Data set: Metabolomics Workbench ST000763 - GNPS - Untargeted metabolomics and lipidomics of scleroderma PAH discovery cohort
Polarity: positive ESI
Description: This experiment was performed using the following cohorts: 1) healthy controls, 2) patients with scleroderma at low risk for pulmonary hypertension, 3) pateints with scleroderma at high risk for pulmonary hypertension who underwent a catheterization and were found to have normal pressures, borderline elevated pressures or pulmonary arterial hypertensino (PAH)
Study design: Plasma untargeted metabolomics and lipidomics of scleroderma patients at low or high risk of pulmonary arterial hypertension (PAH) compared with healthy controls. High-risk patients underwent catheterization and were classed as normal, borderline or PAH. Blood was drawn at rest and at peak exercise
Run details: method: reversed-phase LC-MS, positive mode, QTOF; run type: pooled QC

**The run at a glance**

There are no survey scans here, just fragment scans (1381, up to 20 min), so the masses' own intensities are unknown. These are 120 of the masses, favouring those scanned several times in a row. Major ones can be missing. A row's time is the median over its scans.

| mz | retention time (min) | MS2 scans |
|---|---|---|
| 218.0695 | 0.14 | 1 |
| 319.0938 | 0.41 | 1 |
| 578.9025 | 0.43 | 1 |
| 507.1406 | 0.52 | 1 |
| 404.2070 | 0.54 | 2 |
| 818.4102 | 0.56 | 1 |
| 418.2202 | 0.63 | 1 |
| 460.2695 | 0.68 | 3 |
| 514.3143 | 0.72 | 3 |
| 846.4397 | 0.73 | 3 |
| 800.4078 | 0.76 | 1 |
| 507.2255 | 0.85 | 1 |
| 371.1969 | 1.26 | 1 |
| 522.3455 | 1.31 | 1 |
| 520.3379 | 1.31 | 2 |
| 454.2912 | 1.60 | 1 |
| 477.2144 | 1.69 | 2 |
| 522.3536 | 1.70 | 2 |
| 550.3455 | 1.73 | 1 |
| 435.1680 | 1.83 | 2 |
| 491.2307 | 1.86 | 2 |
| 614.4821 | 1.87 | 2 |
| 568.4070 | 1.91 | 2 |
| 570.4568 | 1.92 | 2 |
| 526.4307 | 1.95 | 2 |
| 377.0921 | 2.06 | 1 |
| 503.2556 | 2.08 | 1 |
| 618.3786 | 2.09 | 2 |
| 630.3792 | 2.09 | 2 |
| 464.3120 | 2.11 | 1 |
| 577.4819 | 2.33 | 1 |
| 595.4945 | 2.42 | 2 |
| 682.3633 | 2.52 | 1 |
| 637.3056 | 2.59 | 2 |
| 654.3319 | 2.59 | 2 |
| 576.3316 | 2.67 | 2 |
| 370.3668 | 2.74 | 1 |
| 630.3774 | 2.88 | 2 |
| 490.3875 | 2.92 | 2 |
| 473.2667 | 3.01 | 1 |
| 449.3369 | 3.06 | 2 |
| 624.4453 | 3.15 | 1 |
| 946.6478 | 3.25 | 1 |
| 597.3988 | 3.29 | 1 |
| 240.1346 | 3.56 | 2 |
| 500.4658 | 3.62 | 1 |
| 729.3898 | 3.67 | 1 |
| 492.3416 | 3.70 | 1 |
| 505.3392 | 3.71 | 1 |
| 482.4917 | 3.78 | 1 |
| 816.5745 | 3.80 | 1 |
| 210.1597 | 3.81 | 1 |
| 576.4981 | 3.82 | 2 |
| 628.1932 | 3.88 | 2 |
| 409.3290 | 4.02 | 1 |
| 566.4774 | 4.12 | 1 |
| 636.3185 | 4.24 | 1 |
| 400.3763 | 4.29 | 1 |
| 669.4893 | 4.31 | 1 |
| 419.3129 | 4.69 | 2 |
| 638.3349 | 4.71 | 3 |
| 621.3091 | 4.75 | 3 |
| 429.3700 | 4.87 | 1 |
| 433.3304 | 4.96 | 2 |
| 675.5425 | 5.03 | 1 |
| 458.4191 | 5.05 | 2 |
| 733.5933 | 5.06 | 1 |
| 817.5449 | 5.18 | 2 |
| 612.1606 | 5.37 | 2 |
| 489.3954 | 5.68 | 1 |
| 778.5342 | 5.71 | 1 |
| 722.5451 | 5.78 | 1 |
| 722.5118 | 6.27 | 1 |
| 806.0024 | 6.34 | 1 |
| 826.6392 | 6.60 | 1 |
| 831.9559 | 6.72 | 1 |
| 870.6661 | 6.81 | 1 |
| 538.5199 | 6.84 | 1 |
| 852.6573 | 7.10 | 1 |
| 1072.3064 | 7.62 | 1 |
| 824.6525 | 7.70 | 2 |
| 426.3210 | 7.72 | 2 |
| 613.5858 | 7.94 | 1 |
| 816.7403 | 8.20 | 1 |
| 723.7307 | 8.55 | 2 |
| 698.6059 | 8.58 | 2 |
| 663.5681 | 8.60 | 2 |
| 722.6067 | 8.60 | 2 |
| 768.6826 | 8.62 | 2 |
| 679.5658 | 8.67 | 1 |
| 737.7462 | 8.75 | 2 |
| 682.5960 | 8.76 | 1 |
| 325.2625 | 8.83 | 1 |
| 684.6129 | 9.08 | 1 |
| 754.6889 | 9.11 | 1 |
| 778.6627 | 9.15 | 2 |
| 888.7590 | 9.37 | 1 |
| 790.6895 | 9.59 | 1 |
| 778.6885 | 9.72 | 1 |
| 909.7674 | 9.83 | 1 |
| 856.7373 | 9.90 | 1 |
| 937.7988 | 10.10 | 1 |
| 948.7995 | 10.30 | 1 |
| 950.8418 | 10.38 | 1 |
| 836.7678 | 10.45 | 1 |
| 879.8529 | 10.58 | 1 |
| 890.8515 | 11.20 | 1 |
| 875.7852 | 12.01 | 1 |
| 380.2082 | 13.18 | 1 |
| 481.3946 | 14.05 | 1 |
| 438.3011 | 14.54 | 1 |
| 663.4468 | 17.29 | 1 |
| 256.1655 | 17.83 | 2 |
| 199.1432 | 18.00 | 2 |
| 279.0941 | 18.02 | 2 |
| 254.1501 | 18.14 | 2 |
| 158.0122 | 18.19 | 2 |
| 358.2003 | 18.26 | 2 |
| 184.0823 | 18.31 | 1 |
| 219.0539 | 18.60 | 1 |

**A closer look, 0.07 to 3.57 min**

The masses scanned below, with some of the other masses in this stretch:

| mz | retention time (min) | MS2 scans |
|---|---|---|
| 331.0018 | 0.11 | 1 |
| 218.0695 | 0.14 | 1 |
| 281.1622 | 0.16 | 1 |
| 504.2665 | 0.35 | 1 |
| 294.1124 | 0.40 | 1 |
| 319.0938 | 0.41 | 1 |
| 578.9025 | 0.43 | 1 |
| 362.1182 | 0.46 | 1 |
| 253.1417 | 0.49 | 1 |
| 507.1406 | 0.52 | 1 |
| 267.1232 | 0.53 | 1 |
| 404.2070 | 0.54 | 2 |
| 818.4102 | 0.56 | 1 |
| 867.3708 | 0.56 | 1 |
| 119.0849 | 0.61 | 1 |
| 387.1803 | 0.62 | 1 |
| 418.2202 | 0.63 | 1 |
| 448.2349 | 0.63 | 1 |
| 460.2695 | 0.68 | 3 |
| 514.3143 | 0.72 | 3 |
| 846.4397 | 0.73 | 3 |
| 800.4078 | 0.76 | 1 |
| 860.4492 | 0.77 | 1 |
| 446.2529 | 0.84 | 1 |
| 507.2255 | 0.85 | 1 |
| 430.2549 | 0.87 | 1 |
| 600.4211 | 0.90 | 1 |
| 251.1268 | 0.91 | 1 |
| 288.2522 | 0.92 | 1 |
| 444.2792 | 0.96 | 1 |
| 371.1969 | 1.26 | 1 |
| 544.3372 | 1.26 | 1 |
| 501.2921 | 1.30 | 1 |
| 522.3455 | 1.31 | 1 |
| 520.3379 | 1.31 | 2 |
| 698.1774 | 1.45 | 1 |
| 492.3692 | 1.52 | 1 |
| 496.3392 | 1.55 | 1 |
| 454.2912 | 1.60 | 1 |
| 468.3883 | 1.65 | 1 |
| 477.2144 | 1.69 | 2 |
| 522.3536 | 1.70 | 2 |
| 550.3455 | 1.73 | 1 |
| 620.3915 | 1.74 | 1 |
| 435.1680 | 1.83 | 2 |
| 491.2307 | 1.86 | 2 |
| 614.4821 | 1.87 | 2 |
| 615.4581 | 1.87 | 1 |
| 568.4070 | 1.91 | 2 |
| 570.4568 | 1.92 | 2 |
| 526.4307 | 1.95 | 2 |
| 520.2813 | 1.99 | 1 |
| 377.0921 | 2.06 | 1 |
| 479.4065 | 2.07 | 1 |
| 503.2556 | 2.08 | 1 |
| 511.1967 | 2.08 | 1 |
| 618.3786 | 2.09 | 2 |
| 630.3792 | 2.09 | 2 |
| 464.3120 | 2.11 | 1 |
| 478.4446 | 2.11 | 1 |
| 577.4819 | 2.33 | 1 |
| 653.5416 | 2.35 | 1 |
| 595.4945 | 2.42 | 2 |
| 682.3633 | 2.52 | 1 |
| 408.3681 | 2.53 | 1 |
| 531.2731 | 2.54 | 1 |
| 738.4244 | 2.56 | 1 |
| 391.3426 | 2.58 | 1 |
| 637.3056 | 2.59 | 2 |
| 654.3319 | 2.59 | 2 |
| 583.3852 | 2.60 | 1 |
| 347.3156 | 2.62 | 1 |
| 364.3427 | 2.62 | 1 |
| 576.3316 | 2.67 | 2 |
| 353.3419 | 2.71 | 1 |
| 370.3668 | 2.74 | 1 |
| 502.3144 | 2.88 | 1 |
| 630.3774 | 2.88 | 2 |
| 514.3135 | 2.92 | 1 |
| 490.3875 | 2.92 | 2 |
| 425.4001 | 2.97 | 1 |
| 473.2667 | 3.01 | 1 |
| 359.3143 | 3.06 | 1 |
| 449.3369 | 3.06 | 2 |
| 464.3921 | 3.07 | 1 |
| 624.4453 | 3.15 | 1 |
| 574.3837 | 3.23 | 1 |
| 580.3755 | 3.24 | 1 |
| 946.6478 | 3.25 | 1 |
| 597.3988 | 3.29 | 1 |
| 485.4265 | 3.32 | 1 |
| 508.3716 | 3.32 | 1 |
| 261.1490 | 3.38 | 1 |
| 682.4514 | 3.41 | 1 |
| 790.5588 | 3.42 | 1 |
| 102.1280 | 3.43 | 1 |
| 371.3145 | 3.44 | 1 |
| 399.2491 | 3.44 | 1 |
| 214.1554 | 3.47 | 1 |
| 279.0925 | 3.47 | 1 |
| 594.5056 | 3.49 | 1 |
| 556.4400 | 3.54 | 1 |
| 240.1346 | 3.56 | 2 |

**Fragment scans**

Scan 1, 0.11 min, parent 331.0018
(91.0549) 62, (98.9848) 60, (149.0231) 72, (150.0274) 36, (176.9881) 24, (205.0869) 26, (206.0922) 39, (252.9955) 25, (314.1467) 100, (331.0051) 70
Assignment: Fragments with one fitting formula: 91.0549 C7H7+. Commonly read as 91.0549 (benzyl or tropylium), though other structures fit.

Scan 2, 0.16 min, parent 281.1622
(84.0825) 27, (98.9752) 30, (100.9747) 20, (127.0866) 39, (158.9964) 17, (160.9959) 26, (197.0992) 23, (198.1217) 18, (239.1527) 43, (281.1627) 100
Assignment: Mass differences fit C2H2O to 239.1527.

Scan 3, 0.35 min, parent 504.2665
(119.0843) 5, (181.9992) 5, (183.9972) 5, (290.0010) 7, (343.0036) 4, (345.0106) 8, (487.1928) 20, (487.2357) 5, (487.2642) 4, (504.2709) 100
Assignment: Unassigned.

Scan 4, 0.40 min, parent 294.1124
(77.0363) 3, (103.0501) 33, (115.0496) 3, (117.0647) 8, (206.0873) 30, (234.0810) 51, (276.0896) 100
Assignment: Composition C18H16NO3+; not identified further. A better scan would help confirm this. Much of the strong signal is not assigned to this ion.

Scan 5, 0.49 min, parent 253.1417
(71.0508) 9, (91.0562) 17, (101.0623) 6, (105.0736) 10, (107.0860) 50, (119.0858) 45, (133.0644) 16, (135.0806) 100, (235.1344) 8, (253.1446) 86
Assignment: Ion C14H21O4+, likely [M+H]+ of C14H20O4; structure open. Estimated probability 0.94. Likely class: Benzene and substituted derivatives.
Peak formulas, by exact mass: 107.0860 C8H11+; 119.0858 C9H11+; 133.0644 C9H9O+; 135.0806 C9H11O+; 235.1344 C14H19O3+ loss of H2O; 253.1446 precursor
Structure candidates for C14H20O4 [M+H]+, most likely first: Cc1ccc(C2OCC(CO)(CO)CO2)cc1C 40%; not listed 60%

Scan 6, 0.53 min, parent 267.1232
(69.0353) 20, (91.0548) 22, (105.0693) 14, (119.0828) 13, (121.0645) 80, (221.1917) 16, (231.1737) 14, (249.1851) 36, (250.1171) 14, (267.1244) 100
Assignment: Best ion formula, uncertain: C14H19O5+.

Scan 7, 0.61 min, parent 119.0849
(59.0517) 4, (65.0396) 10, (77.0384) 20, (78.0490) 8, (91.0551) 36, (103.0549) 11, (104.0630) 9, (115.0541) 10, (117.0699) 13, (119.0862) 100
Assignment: Composition C9H11+; not identified further. Estimated probability 1.00. Likely class: Benzene and substituted derivatives.
Peak formulas, by exact mass: 65.0396 C5H5+ loss of C4H6; 77.0384 C6H5+ loss of C3H6; 91.0551 C7H7+ loss of C2H4; 103.0549 C8H7+ loss of CH4; 104.0630 C8H8+•; 119.0862 precursor

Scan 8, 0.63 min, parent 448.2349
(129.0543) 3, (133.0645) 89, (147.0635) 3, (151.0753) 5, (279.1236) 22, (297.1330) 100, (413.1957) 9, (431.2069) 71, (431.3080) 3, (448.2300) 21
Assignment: Ion C24H34NO7+, likely [M+NH4]+ of C24H30O7; structure open. Estimated probability 0.97.
Peak formulas, by exact mass: 133.0645 C9H9O+; 151.0753 C9H11O2+; 279.1236 C15H19O5+; 297.1330 C15H21O6+; 413.1957 C24H29O6+ loss of H2O + NH3; 431.2069 C24H31O7+ loss of NH3; 448.2300 precursor

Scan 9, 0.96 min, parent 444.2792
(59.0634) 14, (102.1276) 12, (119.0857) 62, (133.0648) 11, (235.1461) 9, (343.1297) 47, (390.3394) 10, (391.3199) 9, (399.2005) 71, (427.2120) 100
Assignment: Fragments with one fitting formula: 119.0857 C9H11+, 102.1276 C6H16N+.

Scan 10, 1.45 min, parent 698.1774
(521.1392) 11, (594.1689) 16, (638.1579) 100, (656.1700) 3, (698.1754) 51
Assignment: Mass differences fit C2H4O2 to 638.1579. Tentative formulas, best first: C26H36NO21+, score 0.17.

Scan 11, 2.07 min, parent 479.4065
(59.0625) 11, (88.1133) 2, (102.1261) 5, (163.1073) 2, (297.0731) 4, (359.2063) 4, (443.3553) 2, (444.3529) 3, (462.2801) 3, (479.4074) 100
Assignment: Fragments with one fitting formula: 163.1073 C6H15N2O3+, 88.1133 C5H14N+.

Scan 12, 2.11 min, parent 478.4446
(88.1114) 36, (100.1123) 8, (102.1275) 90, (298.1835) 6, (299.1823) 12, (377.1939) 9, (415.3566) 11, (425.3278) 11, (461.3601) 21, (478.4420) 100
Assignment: Fragments with one fitting formula: 102.1275 C6H16N+, 100.1123 C6H14N+, 88.1114 C5H14N+.

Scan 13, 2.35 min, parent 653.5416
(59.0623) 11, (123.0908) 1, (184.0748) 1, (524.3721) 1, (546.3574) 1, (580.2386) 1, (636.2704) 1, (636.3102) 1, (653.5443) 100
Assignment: Best ion formula, uncertain: C38H73N2O6+. Another ion of the same compound would help confirm this.

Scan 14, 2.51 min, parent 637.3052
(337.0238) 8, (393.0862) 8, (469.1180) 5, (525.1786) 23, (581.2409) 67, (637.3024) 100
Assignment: Best ion formula, uncertain: C33H51O8P2+. Another ion of the same compound would help confirm this. Estimated probability 0.76.
Peak formulas, by exact mass: 337.0238 C11H15O8P2+; 393.0862 C15H23O8P2+; 469.1180 C21H27O8P2+; 525.1786 C25H35O8P2+; 581.2409 C29H43O8P2+ loss of C4H8; 637.3024 precursor

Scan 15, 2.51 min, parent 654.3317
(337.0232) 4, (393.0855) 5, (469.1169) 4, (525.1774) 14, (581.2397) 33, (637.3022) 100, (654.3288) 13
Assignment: [M+NH4]+ of C33H50O8P2; best candidate, uncertain: CC(C)(C)c1ccc(OP2(=O)OCC3(CO2)COP(=O)(Oc2ccc(C(C)(C)C)cc2C(C)(C)C)OC3)c(C(C)(C)C)c1. Estimated probability 0.63.
Peak formulas, by exact mass: 393.0855 C15H23O8P2+; 525.1774 C25H35O8P2+; 581.2397 C29H43O8P2+ loss of C4H11N; 637.3022 C33H51O8P2+ loss of NH3; 654.3288 precursor
Structure candidates for C33H50O8P2 [M+NH4]+, most likely first: CC(C)(C)c1ccc(OP2(=O)OCC3(CO2)COP(=O)(Oc2ccc(C(C)(C)C)cc2C(C)(C)C)OC3)c(C(C)(C)C)c1 63%; not listed 37%

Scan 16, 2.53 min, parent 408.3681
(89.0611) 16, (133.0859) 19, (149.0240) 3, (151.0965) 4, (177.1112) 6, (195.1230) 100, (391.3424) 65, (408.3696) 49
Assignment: [M+NH4]+ of C22H46O5; a weak lead is 2-[2-[2-(2-tetradecoxyethoxy)ethoxy]ethoxy]ethanol, CCCCCCCCCCCCCCOCCOCCOCCOCCO or something close to it. Estimated probability 0.51. Likely class: Organooxygen compounds.
Peak formulas, by exact mass: 195.1230 C8H19O5+; 391.3424 C22H47O5+ loss of NH3; 408.3696 precursor

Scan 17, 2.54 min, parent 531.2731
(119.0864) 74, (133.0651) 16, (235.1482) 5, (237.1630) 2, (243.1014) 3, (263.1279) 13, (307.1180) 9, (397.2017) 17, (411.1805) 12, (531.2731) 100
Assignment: Best ion formula, uncertain: C33H39O6+. Another ion of the same compound would help confirm this. Estimated probability 0.72.
Peak formulas, by exact mass: 119.0864 C9H11+; 133.0651 C9H9O+; 235.1482 C18H19+; 243.1014 C15H15O3+; 263.1279 C15H19O4+; 307.1180 C16H19O6+; 397.2017 C24H29O5+; 411.1805 C24H27O6+; 531.2731 precursor

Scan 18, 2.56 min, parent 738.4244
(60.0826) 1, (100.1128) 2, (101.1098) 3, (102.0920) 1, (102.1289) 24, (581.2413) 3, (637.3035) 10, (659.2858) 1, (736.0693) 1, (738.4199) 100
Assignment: Fragments with one fitting formula: 102.1289 C6H16N+, 100.1128 C6H14N+. Tentative formulas, best first: C35H64NO15+, score 0.24.

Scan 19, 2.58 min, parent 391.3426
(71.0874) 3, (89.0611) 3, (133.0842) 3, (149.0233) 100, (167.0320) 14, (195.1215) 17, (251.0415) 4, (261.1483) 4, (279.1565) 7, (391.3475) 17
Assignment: Comes out with scan 16, and the two masses fit one molecule, C22H46O5, as [M+NH4]+ there and [M+H]+ here. That would make the ion C22H47O5+.

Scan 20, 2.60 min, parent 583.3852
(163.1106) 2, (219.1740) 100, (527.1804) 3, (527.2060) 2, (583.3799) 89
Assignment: Tentative formulas, best first: C33H51N4O5+, score 0.13.

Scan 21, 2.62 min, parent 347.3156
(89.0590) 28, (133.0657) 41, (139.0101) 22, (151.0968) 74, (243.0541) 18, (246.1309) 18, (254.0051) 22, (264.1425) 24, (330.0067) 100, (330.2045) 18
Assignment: Composition C20H43O4+; not identified further. A better scan would help confirm this.

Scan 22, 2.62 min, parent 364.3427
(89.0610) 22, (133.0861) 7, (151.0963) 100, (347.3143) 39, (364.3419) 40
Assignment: Likely 2-[2-(2-tetradecoxyethoxy)ethoxy]ethanol, CCCCCCCCCCCCCCOCCOCCOCCO or a close isomer (C20H42O4, [M+NH4]+). Estimated probability 0.72. Likely class: Organooxygen compounds.
Peak formulas, by exact mass: 151.0963 C6H15O4+; 347.3143 C20H43O4+ loss of NH3; 364.3419 precursor

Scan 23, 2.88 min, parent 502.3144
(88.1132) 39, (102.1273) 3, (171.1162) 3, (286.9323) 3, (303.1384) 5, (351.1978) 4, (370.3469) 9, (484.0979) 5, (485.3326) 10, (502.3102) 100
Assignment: Fragments with one fitting formula: 102.1273 C6H16N+, 88.1132 C5H14N+.

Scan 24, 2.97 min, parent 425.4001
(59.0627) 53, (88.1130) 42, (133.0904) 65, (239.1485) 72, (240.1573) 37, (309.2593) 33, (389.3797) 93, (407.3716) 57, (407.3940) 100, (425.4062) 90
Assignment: Mass differences fit 2 H2O to 389.3797. Fragments with one fitting formula: 88.1130 C5H14N+.

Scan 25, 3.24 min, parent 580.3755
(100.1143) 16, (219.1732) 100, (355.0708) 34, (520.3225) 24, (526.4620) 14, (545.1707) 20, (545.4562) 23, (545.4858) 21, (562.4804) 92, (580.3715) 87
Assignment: Best ion formula, uncertain: C32H55NO6P+.

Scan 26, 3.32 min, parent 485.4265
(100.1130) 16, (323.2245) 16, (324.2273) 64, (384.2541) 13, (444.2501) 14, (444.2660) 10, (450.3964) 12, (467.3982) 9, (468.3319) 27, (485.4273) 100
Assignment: Fragments with one fitting formula: 100.1130 C6H14N+.

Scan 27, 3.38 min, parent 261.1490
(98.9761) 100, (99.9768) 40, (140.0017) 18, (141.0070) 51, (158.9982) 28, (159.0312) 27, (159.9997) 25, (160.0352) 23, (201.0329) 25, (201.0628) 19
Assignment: No annotation.

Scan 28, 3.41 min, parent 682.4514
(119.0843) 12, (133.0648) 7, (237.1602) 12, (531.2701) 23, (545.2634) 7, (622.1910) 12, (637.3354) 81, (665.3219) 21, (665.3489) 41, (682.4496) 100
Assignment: Best ion formula, uncertain: C32H69KNO11+. Another ion of the same compound would help confirm this.

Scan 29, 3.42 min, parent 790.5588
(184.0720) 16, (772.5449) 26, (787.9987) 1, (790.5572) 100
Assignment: Best ion formula, uncertain: C42H81NO10P+. Estimated probability 0.64. Likely class: Glycerophospholipids.
Peak formulas, by exact mass: 772.5449 C42H79NO9P+ loss of H2O; 790.5572 precursor

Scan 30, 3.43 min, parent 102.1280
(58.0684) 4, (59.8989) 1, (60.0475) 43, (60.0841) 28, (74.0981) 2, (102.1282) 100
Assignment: Best ion formula, uncertain: C6H16N+.

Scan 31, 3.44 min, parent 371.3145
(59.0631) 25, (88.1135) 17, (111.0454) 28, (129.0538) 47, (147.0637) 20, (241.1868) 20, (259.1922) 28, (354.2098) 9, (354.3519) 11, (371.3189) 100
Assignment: Composition C22H43O4+; not identified further. A better scan would help confirm this.

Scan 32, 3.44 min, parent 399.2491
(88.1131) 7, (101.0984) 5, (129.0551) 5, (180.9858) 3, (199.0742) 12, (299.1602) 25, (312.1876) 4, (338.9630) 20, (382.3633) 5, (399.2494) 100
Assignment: Likely Tri(butoxyethyl)phosphate, CCCCOCCOP(=O)(OCCOCCCC)OCCOCCCC (C18H39O7P, [M+H]+).

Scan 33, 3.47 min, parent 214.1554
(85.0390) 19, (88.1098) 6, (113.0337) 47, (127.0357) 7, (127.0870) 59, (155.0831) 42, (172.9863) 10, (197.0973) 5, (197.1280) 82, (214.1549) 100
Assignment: Best ion formula, uncertain: C10H20N3O2+. Estimated probability 0.74.
Peak formulas, by exact mass: 85.0390 C3H5N2O+; 113.0337 C4H5N2O2+; 127.0870 C6H11N2O+ loss of C4H9NO; 197.1280 C10H17N2O2+ loss of NH3; 214.1549 precursor

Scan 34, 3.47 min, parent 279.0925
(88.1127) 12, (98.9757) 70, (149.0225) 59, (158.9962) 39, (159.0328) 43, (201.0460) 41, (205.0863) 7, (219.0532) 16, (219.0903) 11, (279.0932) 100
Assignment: Composition C18H16OP+; not identified further. Much of the strong signal is not assigned to this ion.

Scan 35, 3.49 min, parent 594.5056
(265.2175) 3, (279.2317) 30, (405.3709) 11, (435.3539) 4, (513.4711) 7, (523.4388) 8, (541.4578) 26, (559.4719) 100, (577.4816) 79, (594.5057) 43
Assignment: Ion C36H68NO5+, likely [M+NH4]+ of C36H64O5; structure open. Estimated probability 0.85.
Peak formulas, by exact mass: 279.2317 C18H31O2+; 405.3709 C27H49O2+; 513.4711 C35H61O2+; 559.4719 C36H63O4+ loss of H2O + NH3; 577.4816 C36H65O5+ loss of NH3; 594.5057 precursor

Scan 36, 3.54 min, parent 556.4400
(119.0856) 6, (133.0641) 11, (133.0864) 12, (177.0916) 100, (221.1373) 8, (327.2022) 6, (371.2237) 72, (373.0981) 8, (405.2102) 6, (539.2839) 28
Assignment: Fragments with one fitting formula: 119.0856 C9H11+.

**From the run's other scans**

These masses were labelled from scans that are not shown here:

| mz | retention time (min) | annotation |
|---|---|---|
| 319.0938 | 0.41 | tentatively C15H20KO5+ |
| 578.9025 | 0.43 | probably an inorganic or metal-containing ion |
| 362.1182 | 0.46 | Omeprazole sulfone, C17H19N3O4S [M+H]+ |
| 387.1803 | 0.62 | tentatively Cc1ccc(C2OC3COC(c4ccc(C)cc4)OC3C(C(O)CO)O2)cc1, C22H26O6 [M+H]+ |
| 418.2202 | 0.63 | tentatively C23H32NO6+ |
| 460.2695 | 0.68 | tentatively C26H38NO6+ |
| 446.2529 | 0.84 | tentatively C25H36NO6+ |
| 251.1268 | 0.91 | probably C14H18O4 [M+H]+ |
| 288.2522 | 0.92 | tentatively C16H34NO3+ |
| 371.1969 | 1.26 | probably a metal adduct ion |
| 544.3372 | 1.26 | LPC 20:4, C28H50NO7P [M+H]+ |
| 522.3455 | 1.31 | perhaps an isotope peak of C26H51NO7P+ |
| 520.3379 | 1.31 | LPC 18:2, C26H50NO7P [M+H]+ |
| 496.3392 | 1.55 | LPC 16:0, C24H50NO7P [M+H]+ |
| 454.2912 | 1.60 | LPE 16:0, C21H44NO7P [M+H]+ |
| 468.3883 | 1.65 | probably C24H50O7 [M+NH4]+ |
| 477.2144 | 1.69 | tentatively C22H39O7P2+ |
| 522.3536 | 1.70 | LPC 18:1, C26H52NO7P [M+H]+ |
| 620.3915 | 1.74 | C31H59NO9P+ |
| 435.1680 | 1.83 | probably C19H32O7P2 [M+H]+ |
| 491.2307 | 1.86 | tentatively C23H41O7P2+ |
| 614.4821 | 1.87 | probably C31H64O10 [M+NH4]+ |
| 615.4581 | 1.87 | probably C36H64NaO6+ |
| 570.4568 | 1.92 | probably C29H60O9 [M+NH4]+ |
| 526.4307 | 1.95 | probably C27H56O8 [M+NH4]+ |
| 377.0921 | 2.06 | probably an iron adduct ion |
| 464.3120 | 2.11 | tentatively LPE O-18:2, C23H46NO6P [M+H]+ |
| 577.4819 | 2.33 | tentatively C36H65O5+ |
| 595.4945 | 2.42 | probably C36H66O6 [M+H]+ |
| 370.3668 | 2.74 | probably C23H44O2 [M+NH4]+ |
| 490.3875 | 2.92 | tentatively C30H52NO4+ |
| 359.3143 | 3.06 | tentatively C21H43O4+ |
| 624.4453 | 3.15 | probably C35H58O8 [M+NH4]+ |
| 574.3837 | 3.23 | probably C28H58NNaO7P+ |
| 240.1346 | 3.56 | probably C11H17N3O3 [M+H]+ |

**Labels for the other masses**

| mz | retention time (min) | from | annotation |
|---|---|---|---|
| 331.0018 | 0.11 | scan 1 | unknown |
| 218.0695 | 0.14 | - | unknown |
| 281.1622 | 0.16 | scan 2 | unknown |
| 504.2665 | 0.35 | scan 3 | unknown |
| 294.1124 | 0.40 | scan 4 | probably C18H16NO3+ (the spectrum may be mixed) |
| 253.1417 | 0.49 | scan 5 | probably C14H20O4 [M+H]+ |
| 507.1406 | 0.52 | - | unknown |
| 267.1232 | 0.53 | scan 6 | tentatively C14H19O5+ |
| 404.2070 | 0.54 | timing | probably [M+NH4]+ of the molecule that gives 387.1803 (C22H26O6) |
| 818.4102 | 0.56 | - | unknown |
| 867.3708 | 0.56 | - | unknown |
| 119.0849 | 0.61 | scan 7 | C9H11+ |
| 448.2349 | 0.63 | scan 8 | probably C24H30O7 [M+NH4]+ |
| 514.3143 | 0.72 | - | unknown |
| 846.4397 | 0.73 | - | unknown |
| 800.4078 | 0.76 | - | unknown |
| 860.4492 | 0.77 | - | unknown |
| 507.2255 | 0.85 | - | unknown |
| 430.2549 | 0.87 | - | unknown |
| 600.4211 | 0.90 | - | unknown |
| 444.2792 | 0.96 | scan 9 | unknown |
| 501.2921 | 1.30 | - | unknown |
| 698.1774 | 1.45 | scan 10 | unknown |
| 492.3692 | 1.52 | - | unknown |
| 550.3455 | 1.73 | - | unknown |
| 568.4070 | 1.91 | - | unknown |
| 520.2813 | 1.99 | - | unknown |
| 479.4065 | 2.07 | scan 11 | unknown |
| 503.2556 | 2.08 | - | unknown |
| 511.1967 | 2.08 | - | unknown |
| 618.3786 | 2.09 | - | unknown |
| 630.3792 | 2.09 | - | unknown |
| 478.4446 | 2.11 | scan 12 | unknown |
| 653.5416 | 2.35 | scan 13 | tentatively C38H73N2O6+ |
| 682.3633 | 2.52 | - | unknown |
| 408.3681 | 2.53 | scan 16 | tentatively 2-[2-[2-(2-tetradecoxyethoxy)ethoxy]ethoxy]ethanol or an isomer, C22H46O5 [M+NH4]+, usually a lab contaminant |
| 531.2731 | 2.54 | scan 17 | tentatively C33H39O6+ |
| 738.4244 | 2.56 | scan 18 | unknown |
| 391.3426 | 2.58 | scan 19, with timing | probably [M+H]+ of the molecule that gives 408.3681 (C22H46O5), usually a lab contaminant |
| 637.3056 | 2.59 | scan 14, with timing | probably [M+H]+ of the molecule that gives 654.3319 (C33H50O8P2), usually a lab contaminant |
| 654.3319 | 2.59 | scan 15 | tentatively CC(C)(C)c1ccc(OP2(=O)OCC3(CO2)COP(=O)(Oc2ccc(C(C)(C)C)cc2C(C)(C)C)OC3)c(C(C)(C)C)c1, C33H50O8P2 [M+NH4]+, usually a lab contaminant |
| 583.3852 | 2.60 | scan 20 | unknown |
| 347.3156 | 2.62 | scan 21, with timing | probably [M+H]+ of the molecule that gives 364.3427 (likely 2-[2-(2-tetradecoxyethoxy)ethoxy]ethanol or an isomer), usually a lab contaminant |
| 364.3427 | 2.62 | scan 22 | likely 2-[2-(2-tetradecoxyethoxy)ethoxy]ethanol or an isomer, C20H42O4 [M+NH4]+, usually a lab contaminant |
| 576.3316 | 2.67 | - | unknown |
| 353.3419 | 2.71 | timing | probably [M+H]+ of the molecule that gives 370.3668 (C23H44O2) |
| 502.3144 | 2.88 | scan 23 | unknown |
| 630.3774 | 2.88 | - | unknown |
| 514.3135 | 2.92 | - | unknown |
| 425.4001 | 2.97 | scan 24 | unknown |
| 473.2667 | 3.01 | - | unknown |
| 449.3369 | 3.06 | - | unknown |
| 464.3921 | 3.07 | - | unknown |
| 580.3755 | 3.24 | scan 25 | tentatively C32H55NO6P+ |
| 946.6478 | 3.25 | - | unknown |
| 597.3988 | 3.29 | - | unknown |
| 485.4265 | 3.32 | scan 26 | unknown |
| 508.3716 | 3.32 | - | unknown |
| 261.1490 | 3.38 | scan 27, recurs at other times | unknown (perhaps background, or a peak's tail) |
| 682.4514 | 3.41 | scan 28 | tentatively C32H69KNO11+ |
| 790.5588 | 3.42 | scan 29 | tentatively C42H81NO10P+ |
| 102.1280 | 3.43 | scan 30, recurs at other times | tentatively C6H16N+ (perhaps background, or a peak's tail) |
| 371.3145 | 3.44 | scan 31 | probably C22H43O4+ |
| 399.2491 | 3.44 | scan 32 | likely Tri(butoxyethyl)phosphate, C18H39O7P [M+H]+, usually a lab contaminant |
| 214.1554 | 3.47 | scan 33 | tentatively C10H20N3O2+ |
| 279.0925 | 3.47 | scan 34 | probably C18H16OP+ (the spectrum may be mixed) |
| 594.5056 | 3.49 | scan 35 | probably C36H64O5 [M+NH4]+ |
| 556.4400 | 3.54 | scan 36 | unknown |

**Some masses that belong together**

- At 0.62 min, 2 masses probably come from one molecule, tentatively Cc1ccc(C2OC3COC(c4ccc(C)cc4)OC3C(C(O)CO)O2)cc1 (C22H26O6): 387.1803 [M+H]+ and 404.2070 [M+NH4]+.
- At 2.53 min, 2 masses probably come from one molecule, tentatively 2-[2-[2-(2-tetradecoxyethoxy)ethoxy]ethoxy]ethanol or an isomer (C22H46O5), usually a lab contaminant: 408.3681 [M+NH4]+ and 391.3426 [M+H]+.
- At 2.59 min, 2 masses probably come from one molecule, tentatively CC(C)(C)c1ccc(OP2(=O)OCC3(CO2)COP(=O)(Oc2ccc(C(C)(C)C)cc2C(C)(C)C)OC3)c(C(C)(C)C)c1 (C33H50O8P2), usually a lab contaminant: 654.3319 [M+NH4]+ and 637.3056 [M+H]+.
- At 2.62 min, 2 masses probably come from one molecule, likely 2-[2-(2-tetradecoxyethoxy)ethoxy]ethanol or an isomer (C20H42O4), usually a lab contaminant: 364.3427 [M+NH4]+ and 347.3156 [M+H]+.
- At 2.74 min, 2 masses probably come from one molecule, C23H44O2: 370.3668 [M+NH4]+ and 353.3419 [M+H]+.